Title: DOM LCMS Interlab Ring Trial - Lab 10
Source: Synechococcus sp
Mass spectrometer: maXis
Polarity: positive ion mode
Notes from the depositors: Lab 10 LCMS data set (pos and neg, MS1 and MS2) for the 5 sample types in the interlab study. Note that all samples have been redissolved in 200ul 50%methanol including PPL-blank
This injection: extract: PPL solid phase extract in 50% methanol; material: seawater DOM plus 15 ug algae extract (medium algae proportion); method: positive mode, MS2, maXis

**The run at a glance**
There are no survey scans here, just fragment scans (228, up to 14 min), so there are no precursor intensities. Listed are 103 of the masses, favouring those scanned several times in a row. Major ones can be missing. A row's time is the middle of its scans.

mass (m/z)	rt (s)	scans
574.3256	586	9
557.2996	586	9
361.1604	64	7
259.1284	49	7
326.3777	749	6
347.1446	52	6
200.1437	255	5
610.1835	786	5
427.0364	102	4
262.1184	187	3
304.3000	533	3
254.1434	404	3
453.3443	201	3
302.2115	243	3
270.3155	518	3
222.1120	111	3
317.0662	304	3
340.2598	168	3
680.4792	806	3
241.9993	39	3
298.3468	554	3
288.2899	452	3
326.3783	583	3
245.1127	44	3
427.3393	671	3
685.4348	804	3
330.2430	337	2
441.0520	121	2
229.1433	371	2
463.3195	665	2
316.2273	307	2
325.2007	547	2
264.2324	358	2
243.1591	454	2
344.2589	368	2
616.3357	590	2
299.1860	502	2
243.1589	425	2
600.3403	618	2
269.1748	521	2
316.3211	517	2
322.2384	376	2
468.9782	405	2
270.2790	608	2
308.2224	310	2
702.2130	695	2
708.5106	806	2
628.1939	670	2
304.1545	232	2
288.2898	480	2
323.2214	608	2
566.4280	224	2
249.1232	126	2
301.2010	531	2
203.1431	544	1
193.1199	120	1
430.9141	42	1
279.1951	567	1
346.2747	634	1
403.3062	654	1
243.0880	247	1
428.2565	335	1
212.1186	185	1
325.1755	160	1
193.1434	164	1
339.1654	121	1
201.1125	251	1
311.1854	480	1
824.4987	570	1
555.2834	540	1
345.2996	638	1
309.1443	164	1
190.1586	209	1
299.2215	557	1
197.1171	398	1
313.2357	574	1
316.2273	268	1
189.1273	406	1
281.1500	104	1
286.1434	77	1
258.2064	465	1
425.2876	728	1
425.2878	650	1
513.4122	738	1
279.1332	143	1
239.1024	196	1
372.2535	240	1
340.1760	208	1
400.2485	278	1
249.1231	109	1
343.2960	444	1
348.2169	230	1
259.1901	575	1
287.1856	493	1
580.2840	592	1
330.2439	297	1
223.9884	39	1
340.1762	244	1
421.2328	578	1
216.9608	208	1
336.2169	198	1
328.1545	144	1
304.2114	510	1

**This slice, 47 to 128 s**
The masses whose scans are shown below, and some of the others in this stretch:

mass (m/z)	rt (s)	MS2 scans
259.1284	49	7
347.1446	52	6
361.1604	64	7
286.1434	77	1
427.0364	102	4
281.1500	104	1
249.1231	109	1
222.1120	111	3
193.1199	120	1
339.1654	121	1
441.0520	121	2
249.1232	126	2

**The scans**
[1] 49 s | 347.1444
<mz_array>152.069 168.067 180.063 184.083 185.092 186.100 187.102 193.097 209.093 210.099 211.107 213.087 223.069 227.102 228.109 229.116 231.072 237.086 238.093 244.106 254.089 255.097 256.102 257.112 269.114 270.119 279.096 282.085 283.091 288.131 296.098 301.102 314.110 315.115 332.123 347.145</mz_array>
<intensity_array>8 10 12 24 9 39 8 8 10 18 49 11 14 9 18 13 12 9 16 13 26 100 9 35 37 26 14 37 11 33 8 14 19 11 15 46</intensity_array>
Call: Likely formula C14H22N2O8 ([M+H]+, ion C14H23N2O8+). Likely class: Carboxylic acids and derivatives.
Annotated peaks:
  184.083 = C8H12N2O3+•
  185.092 = C8H13N2O3+
  193.097 = C10H13N2O2+
  210.099 = C10H14N2O3+•
  211.107 = C10H15N2O3+
  213.087 = C9H13N2O4+
  227.102 = C10H15N2O4+
  228.109 = C10H16N2O4+•
  229.116 = C10H17N2O4+
  231.072 = C9H13NO6+•
  237.086 = C11H13N2O4+
  238.093 = C11H14N2O4+•
  244.106 = C10H16N2O5+•
  254.089 = C11H14N2O5+•
  255.097 = C11H15N2O5+ loss of C3H8O3
  257.112 = C11H17N2O5+ loss of C3H6O3
  270.119 = C12H18N2O5+•
  279.096 = C13H15N2O5+
  282.085 = C12H14N2O6+•
  283.091 = C12H15N2O6+
  288.131 = C12H20N2O6+•
  301.102 = C12H17N2O7+ loss of C2H6O
  314.110 = C13H18N2O7+•
  347.145 = C14H23N2O8+ (precursor)

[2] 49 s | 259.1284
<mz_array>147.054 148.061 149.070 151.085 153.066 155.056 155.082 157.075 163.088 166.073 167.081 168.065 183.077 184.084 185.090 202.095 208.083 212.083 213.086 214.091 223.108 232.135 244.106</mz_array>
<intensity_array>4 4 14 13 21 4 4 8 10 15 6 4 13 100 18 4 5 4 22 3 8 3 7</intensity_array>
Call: Likely formula C11H18N2O5 ([M+H]+, ion C11H19N2O5+).
Annotated peaks:
  147.054 = C8H7N2O+
  148.061 = C5H10NO4+
  149.070 = C8H9N2O+
  157.075 = C10H9N2+
  166.073 = C8H10N2O2+•
  167.081 = C8H11N2O2+ loss of C3H8O3
  184.084 = C8H12N2O3+•
  213.086 = C9H13N2O4+ loss of C2H6O
  223.108 = C11H15N2O3+ loss of 2 H2O

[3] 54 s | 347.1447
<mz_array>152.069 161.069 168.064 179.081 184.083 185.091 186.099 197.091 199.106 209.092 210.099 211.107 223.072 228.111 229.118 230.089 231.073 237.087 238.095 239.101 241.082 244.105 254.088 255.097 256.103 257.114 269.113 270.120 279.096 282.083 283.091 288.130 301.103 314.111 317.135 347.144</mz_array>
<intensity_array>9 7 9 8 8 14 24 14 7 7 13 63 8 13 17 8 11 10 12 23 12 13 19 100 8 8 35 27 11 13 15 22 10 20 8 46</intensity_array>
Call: Likely formula C14H22N2O8 ([M+H]+, ion C14H23N2O8+). Likely class: Carboxylic acids and derivatives.
Annotated peaks:
  152.069 = C8H10NO2+
  168.064 = C8H10NO3+
  179.081 = C9H11N2O2+
  185.091 = C8H13N2O3+
  197.091 = C9H13N2O3+
  209.092 = C10H13N2O3+
  210.099 = C10H14N2O3+•
  211.107 = C10H15N2O3+
  229.118 = C10H17N2O4+
  231.073 = C9H13NO6+•
  237.087 = C11H13N2O4+
  238.095 = C11H14N2O4+•
  239.101 = C11H15N2O4+
  241.082 = C10H13N2O5+
  244.105 = C10H16N2O5+•
  254.088 = C11H14N2O5+•
  255.097 = C11H15N2O5+ loss of C3H8O3
  269.113 = C12H17N2O5+ loss of C2H6O3
  270.120 = C12H18N2O5+•
  279.096 = C13H15N2O5+
  282.083 = C12H14N2O6+•
  283.091 = C12H15N2O6+
  288.130 = C12H20N2O6+•
  301.103 = C12H17N2O7+ loss of C2H6O
  314.111 = C13H18N2O7+•
  347.144 = C14H23N2O8+ (precursor)

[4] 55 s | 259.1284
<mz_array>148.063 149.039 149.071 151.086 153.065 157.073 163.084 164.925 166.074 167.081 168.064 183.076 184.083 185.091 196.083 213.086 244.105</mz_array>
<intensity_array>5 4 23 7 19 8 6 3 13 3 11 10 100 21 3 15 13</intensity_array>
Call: Likely formula C11H18N2O5 ([M+H]+, ion C11H19N2O5+).
Annotated peaks:
  149.071 = C8H9N2O+
  151.086 = C8H11N2O+
  153.065 = C7H9N2O2+
  166.074 = C8H10N2O2+•
  183.076 = C8H11N2O3+ loss of C3H8O2
  184.083 = C8H12N2O3+•
  185.091 = C8H13N2O3+ loss of C3H6O2
  213.086 = C9H13N2O4+ loss of C2H6O
  244.105 = C10H16N2O5+•

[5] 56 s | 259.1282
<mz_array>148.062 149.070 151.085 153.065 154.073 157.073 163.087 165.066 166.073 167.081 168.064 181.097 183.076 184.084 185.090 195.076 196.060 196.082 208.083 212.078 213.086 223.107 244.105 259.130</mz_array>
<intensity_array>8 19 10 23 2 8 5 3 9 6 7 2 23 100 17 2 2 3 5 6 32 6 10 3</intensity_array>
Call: Likely formula C11H18N2O5 ([M+H]+, ion C11H19N2O5+).
Annotated peaks:
  149.070 = C8H9N2O+
  151.085 = C8H11N2O+
  153.065 = C7H9N2O2+
  167.081 = C8H11N2O2+ loss of C3H8O3
  168.064 = C8H10NO3+ loss of C3H9NO2
  183.076 = C8H11N2O3+ loss of C3H8O2
  184.084 = C8H12N2O3+•
  213.086 = C9H13N2O4+ loss of C2H6O
  223.107 = C11H15N2O3+ loss of 2 H2O
  259.130 = C11H19N2O5+ (precursor)

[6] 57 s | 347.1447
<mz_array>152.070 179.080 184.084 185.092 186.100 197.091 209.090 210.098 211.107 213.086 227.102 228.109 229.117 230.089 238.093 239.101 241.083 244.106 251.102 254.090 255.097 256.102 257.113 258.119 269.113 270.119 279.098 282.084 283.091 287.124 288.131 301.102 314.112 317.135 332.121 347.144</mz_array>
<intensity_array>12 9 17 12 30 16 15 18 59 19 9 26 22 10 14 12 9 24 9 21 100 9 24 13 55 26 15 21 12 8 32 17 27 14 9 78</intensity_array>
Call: Likely formula C14H22N2O8 ([M+H]+, ion C14H23N2O8+). Likely class: Carboxylic acids and derivatives.
Annotated peaks:
  152.070 = C8H10NO2+
  179.080 = C9H11N2O2+
  184.084 = C8H12N2O3+•
  185.092 = C8H13N2O3+
  197.091 = C9H13N2O3+
  211.107 = C10H15N2O3+
  213.086 = C9H13N2O4+
  227.102 = C10H15N2O4+
  228.109 = C10H16N2O4+•
  229.117 = C10H17N2O4+
  238.093 = C11H14N2O4+•
  239.101 = C11H15N2O4+
  251.102 = C12H15N2O4+
  254.090 = C11H14N2O5+•
  255.097 = C11H15N2O5+ loss of C3H8O3
  257.113 = C11H17N2O5+ loss of C3H6O3
  258.119 = C11H18N2O5+•
  269.113 = C12H17N2O5+ loss of C2H6O3
  282.084 = C12H14N2O6+•
  283.091 = C12H15N2O6+
  287.124 = C12H19N2O6+ loss of C2H4O2
  288.131 = C12H20N2O6+•
  301.102 = C12H17N2O7+ loss of C2H6O
  317.135 = C13H21N2O7+ loss of CH2O
  347.144 = C14H23N2O8+ (precursor)

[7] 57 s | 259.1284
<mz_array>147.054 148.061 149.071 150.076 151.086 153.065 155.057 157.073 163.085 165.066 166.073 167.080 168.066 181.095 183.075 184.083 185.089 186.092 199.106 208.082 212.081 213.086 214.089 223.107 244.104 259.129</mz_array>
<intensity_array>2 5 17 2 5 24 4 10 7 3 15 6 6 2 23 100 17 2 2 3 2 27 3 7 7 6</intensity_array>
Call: Likely formula C11H18N2O5 ([M+H]+, ion C11H19N2O5+).
Annotated peaks:
  149.071 = C8H9N2O+
  151.086 = C8H11N2O+
  153.065 = C7H9N2O2+
  163.085 = C9H11N2O+
  166.073 = C8H10N2O2+•
  167.080 = C8H11N2O2+ loss of C3H8O3
  168.066 = C8H10NO3+ loss of C3H9NO2
  183.075 = C8H11N2O3+ loss of C3H8O2
  184.083 = C8H12N2O3+•
  213.086 = C9H13N2O4+ loss of C2H6O
  223.107 = C11H15N2O3+ loss of 2 H2O
  259.129 = C11H19N2O5+ (precursor)

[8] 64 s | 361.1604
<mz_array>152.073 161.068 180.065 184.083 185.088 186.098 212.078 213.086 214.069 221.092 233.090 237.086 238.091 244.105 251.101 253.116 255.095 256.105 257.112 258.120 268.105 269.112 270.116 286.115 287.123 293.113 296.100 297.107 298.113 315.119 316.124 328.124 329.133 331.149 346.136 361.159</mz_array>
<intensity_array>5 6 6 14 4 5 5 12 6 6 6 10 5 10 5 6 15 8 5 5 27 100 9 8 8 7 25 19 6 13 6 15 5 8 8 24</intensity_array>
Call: Likely formula C15H24N2O8 ([M+H]+, ion C15H25N2O8+). Likely class: Carboxylic acids and derivatives.
Annotated peaks:
  180.065 = C9H10NO3+
  184.083 = C8H12N2O3+•
  213.086 = C9H13N2O4+
  233.090 = C12H13N2O3+
  238.091 = C8H16NO7+
  251.101 = C12H15N2O4+
  253.116 = C12H17N2O4+
  257.112 = C11H17N2O5+
  268.105 = C12H16N2O5+•
  269.112 = C12H17N2O5+ loss of C3H8O3
  287.123 = C12H19N2O6+ loss of C3H6O2
  293.113 = C14H17N2O5+
  296.100 = C13H16N2O6+•
  297.107 = C13H17N2O6+
  315.119 = C13H19N2O7+ loss of C2H6O
  328.124 = C14H20N2O7+•
  329.133 = C14H21N2O7+ loss of CH4O
  331.149 = C14H23N2O7+ loss of CH2O
  361.159 = C15H25N2O8+ (precursor)

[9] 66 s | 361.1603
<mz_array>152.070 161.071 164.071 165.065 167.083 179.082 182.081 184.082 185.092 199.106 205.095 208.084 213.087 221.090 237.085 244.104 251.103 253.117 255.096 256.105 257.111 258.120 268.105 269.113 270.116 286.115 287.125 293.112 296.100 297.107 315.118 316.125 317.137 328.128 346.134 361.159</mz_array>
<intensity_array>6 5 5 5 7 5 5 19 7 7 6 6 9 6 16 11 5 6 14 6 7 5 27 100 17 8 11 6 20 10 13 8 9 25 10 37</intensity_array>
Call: Likely formula C15H24N2O8 ([M+H]+, ion C15H25N2O8+). Likely class: Carboxylic acids and derivatives.
Annotated peaks:
  152.070 = C8H10NO2+
  161.071 = C9H9N2O+
  164.071 = C9H10NO2+
  165.065 = C8H9N2O2+
  179.082 = C9H11N2O2+
  182.081 = C9H12NO3+
  185.092 = C8H13N2O3+
  199.106 = C9H15N2O3+
  213.087 = C9H13N2O4+
  244.104 = C10H16N2O5+•
  251.103 = C12H15N2O4+
  253.117 = C12H17N2O4+
  255.096 = C11H15N2O5+
  268.105 = C12H16N2O5+•
  269.113 = C12H17N2O5+ loss of C3H8O3
  293.112 = C14H17N2O5+
  296.100 = C13H16N2O6+•
  297.107 = C13H17N2O6+
  315.118 = C13H19N2O7+ loss of C2H6O
  361.159 = C15H25N2O8+ (precursor)

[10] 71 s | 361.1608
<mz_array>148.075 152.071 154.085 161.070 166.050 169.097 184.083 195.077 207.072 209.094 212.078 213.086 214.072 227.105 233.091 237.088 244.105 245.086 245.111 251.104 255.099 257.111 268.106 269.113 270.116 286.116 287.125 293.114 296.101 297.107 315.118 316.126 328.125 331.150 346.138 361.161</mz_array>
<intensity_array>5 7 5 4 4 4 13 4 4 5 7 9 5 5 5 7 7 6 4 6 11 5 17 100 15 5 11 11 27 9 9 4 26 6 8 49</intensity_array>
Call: Likely formula C15H24N2O8 ([M+H]+, ion C15H25N2O8+). Likely class: Carboxylic acids and derivatives.
Annotated peaks:
  148.075 = C9H10NO+
  152.071 = C8H10NO2+
  154.085 = C8H12NO2+
  184.083 = C8H12N2O3+•
  213.086 = C9H13N2O4+
  233.091 = C12H13N2O3+
  245.111 = C10H17N2O5+
  269.113 = C12H17N2O5+ loss of C3H8O3
  315.118 = C13H19N2O7+ loss of C2H6O
  328.125 = C14H20N2O7+•
  331.150 = C14H23N2O7+ loss of CH2O
  361.161 = C15H25N2O8+ (precursor)

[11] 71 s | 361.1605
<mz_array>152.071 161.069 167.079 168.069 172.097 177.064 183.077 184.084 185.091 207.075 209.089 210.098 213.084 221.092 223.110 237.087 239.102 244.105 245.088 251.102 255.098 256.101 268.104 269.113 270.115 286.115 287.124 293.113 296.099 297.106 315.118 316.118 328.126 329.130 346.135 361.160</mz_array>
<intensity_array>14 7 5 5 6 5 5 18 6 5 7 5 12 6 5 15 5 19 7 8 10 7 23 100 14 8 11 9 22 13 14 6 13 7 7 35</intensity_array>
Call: Likely formula C15H24N2O8 ([M+H]+, ion C15H25N2O8+). Likely class: Carboxylic acids and derivatives.
Annotated peaks:
  152.071 = C8H10NO2+
  172.097 = C8H14NO3+
  184.084 = C8H12N2O3+•
  185.091 = C8H13N2O3+
  239.102 = C11H15N2O4+
  244.105 = C10H16N2O5+•
  251.102 = C12H15N2O4+
  256.101 = C8H18NO8+
  268.104 = C12H16N2O5+•
  269.113 = C12H17N2O5+ loss of C3H8O3
  287.124 = C12H19N2O6+ loss of C3H6O2
  293.113 = C14H17N2O5+
  296.099 = C13H16N2O6+•
  297.106 = C13H17N2O6+
  315.118 = C13H19N2O7+ loss of C2H6O
  328.126 = C14H20N2O7+•
  361.160 = C15H25N2O8+ (precursor)

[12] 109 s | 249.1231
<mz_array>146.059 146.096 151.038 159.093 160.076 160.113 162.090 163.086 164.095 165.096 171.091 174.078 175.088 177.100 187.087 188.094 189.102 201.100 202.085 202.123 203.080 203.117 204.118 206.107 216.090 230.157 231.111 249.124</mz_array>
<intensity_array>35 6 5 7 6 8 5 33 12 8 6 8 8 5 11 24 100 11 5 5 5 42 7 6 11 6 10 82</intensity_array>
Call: Likely formula C13H16N2O3 ([M+H]+, ion C13H17N2O3+).
Annotated peaks:
  146.059 = C9H8NO+
  146.096 = C10H12N+
  151.038 = C8H7O3+ loss of C5H10N2
  160.076 = C10H10NO+ loss of C3H7NO2
  163.086 = C9H11N2O+ loss of C4H6O2
  164.095 = C9H12N2O+•
  171.091 = C11H11N2+ loss of C2H6O3
  187.087 = C11H11N2O+ loss of C2H6O2
  188.094 = C11H12N2O+•
  189.102 = C11H13N2O+ loss of C2H4O2
  202.085 = C12H12NO2+ loss of CH5NO
  203.117 = C12H15N2O+ loss of CH2O2
  231.111 = C13H15N2O2+ loss of H2O
  249.124 = C13H17N2O3+ (precursor)

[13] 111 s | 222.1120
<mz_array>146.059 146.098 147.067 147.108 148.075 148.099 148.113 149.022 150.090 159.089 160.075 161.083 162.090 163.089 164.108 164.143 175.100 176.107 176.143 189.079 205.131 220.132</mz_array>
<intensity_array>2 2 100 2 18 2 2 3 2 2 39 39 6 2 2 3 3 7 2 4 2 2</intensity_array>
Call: Likely formula C12H15NO3 ([M+H]+, ion C12H16NO3+).
Annotated peaks:
  147.067 = C9H9NO+•
  148.075 = C9H10NO+ loss of C3H6O2
  160.075 = C10H10NO+ loss of C2H6O2
  161.083 = C10H11NO+•
  162.090 = C10H12NO+ loss of C2H4O2
  176.107 = C11H14NO+ loss of CH2O2

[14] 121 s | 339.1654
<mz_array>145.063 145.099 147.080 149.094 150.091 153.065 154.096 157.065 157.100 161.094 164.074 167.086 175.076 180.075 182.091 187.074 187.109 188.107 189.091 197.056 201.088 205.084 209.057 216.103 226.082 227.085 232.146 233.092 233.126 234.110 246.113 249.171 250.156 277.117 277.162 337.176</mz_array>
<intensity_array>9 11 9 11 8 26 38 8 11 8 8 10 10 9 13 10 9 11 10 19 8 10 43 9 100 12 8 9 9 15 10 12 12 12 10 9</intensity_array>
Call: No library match. No confident formula. Low-mass fragments fit 157.100 C12H13+, 154.096 C7H12N3O+.

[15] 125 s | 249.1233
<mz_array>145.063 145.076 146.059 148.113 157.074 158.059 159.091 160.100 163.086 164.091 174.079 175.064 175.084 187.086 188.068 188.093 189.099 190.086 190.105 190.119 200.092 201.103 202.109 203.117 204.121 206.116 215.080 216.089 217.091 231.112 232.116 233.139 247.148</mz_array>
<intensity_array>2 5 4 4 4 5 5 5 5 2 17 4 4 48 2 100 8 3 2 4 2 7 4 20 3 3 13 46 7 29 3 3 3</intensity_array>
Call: Likely formula C13H16N2O3 ([M+H]+, ion C13H17N2O3+).
Annotated peaks:
  145.076 = C9H9N2+
  158.059 = C10H8NO+ loss of C3H9NO2
  159.091 = C10H11N2+ loss of C3H6O3
  163.086 = C9H11N2O+ loss of C4H6O2
  174.079 = C10H10N2O+•
  187.086 = C11H11N2O+ loss of C2H6O2
  188.093 = C11H12N2O+•
  203.117 = C12H15N2O+ loss of CH2O2
  215.080 = C12H11N2O2+
  216.089 = C12H12N2O2+•
  231.112 = C13H15N2O2+ loss of H2O
Candidates for C13H16N2O3 [M+H]+, with the chance of each:
  Cc1c(CO)c2c(n1C)C(=O)C=C(N(C)C)C2=O 0.18
  other 0.82

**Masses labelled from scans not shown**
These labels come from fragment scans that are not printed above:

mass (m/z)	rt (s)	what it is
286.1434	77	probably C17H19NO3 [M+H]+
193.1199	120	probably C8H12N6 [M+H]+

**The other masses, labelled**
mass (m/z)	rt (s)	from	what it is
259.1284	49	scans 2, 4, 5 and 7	probably C11H18N2O5 [M+H]+
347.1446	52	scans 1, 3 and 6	probably C14H22N2O8 [M+H]+
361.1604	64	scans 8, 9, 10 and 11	probably C15H24N2O8 [M+H]+
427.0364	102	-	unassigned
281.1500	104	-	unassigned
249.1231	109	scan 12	probably C13H16N2O3 [M+H]+
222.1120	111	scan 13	probably C12H15NO3 [M+H]+
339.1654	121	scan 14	unassigned
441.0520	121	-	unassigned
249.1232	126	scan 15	probably C13H16N2O3 [M+H]+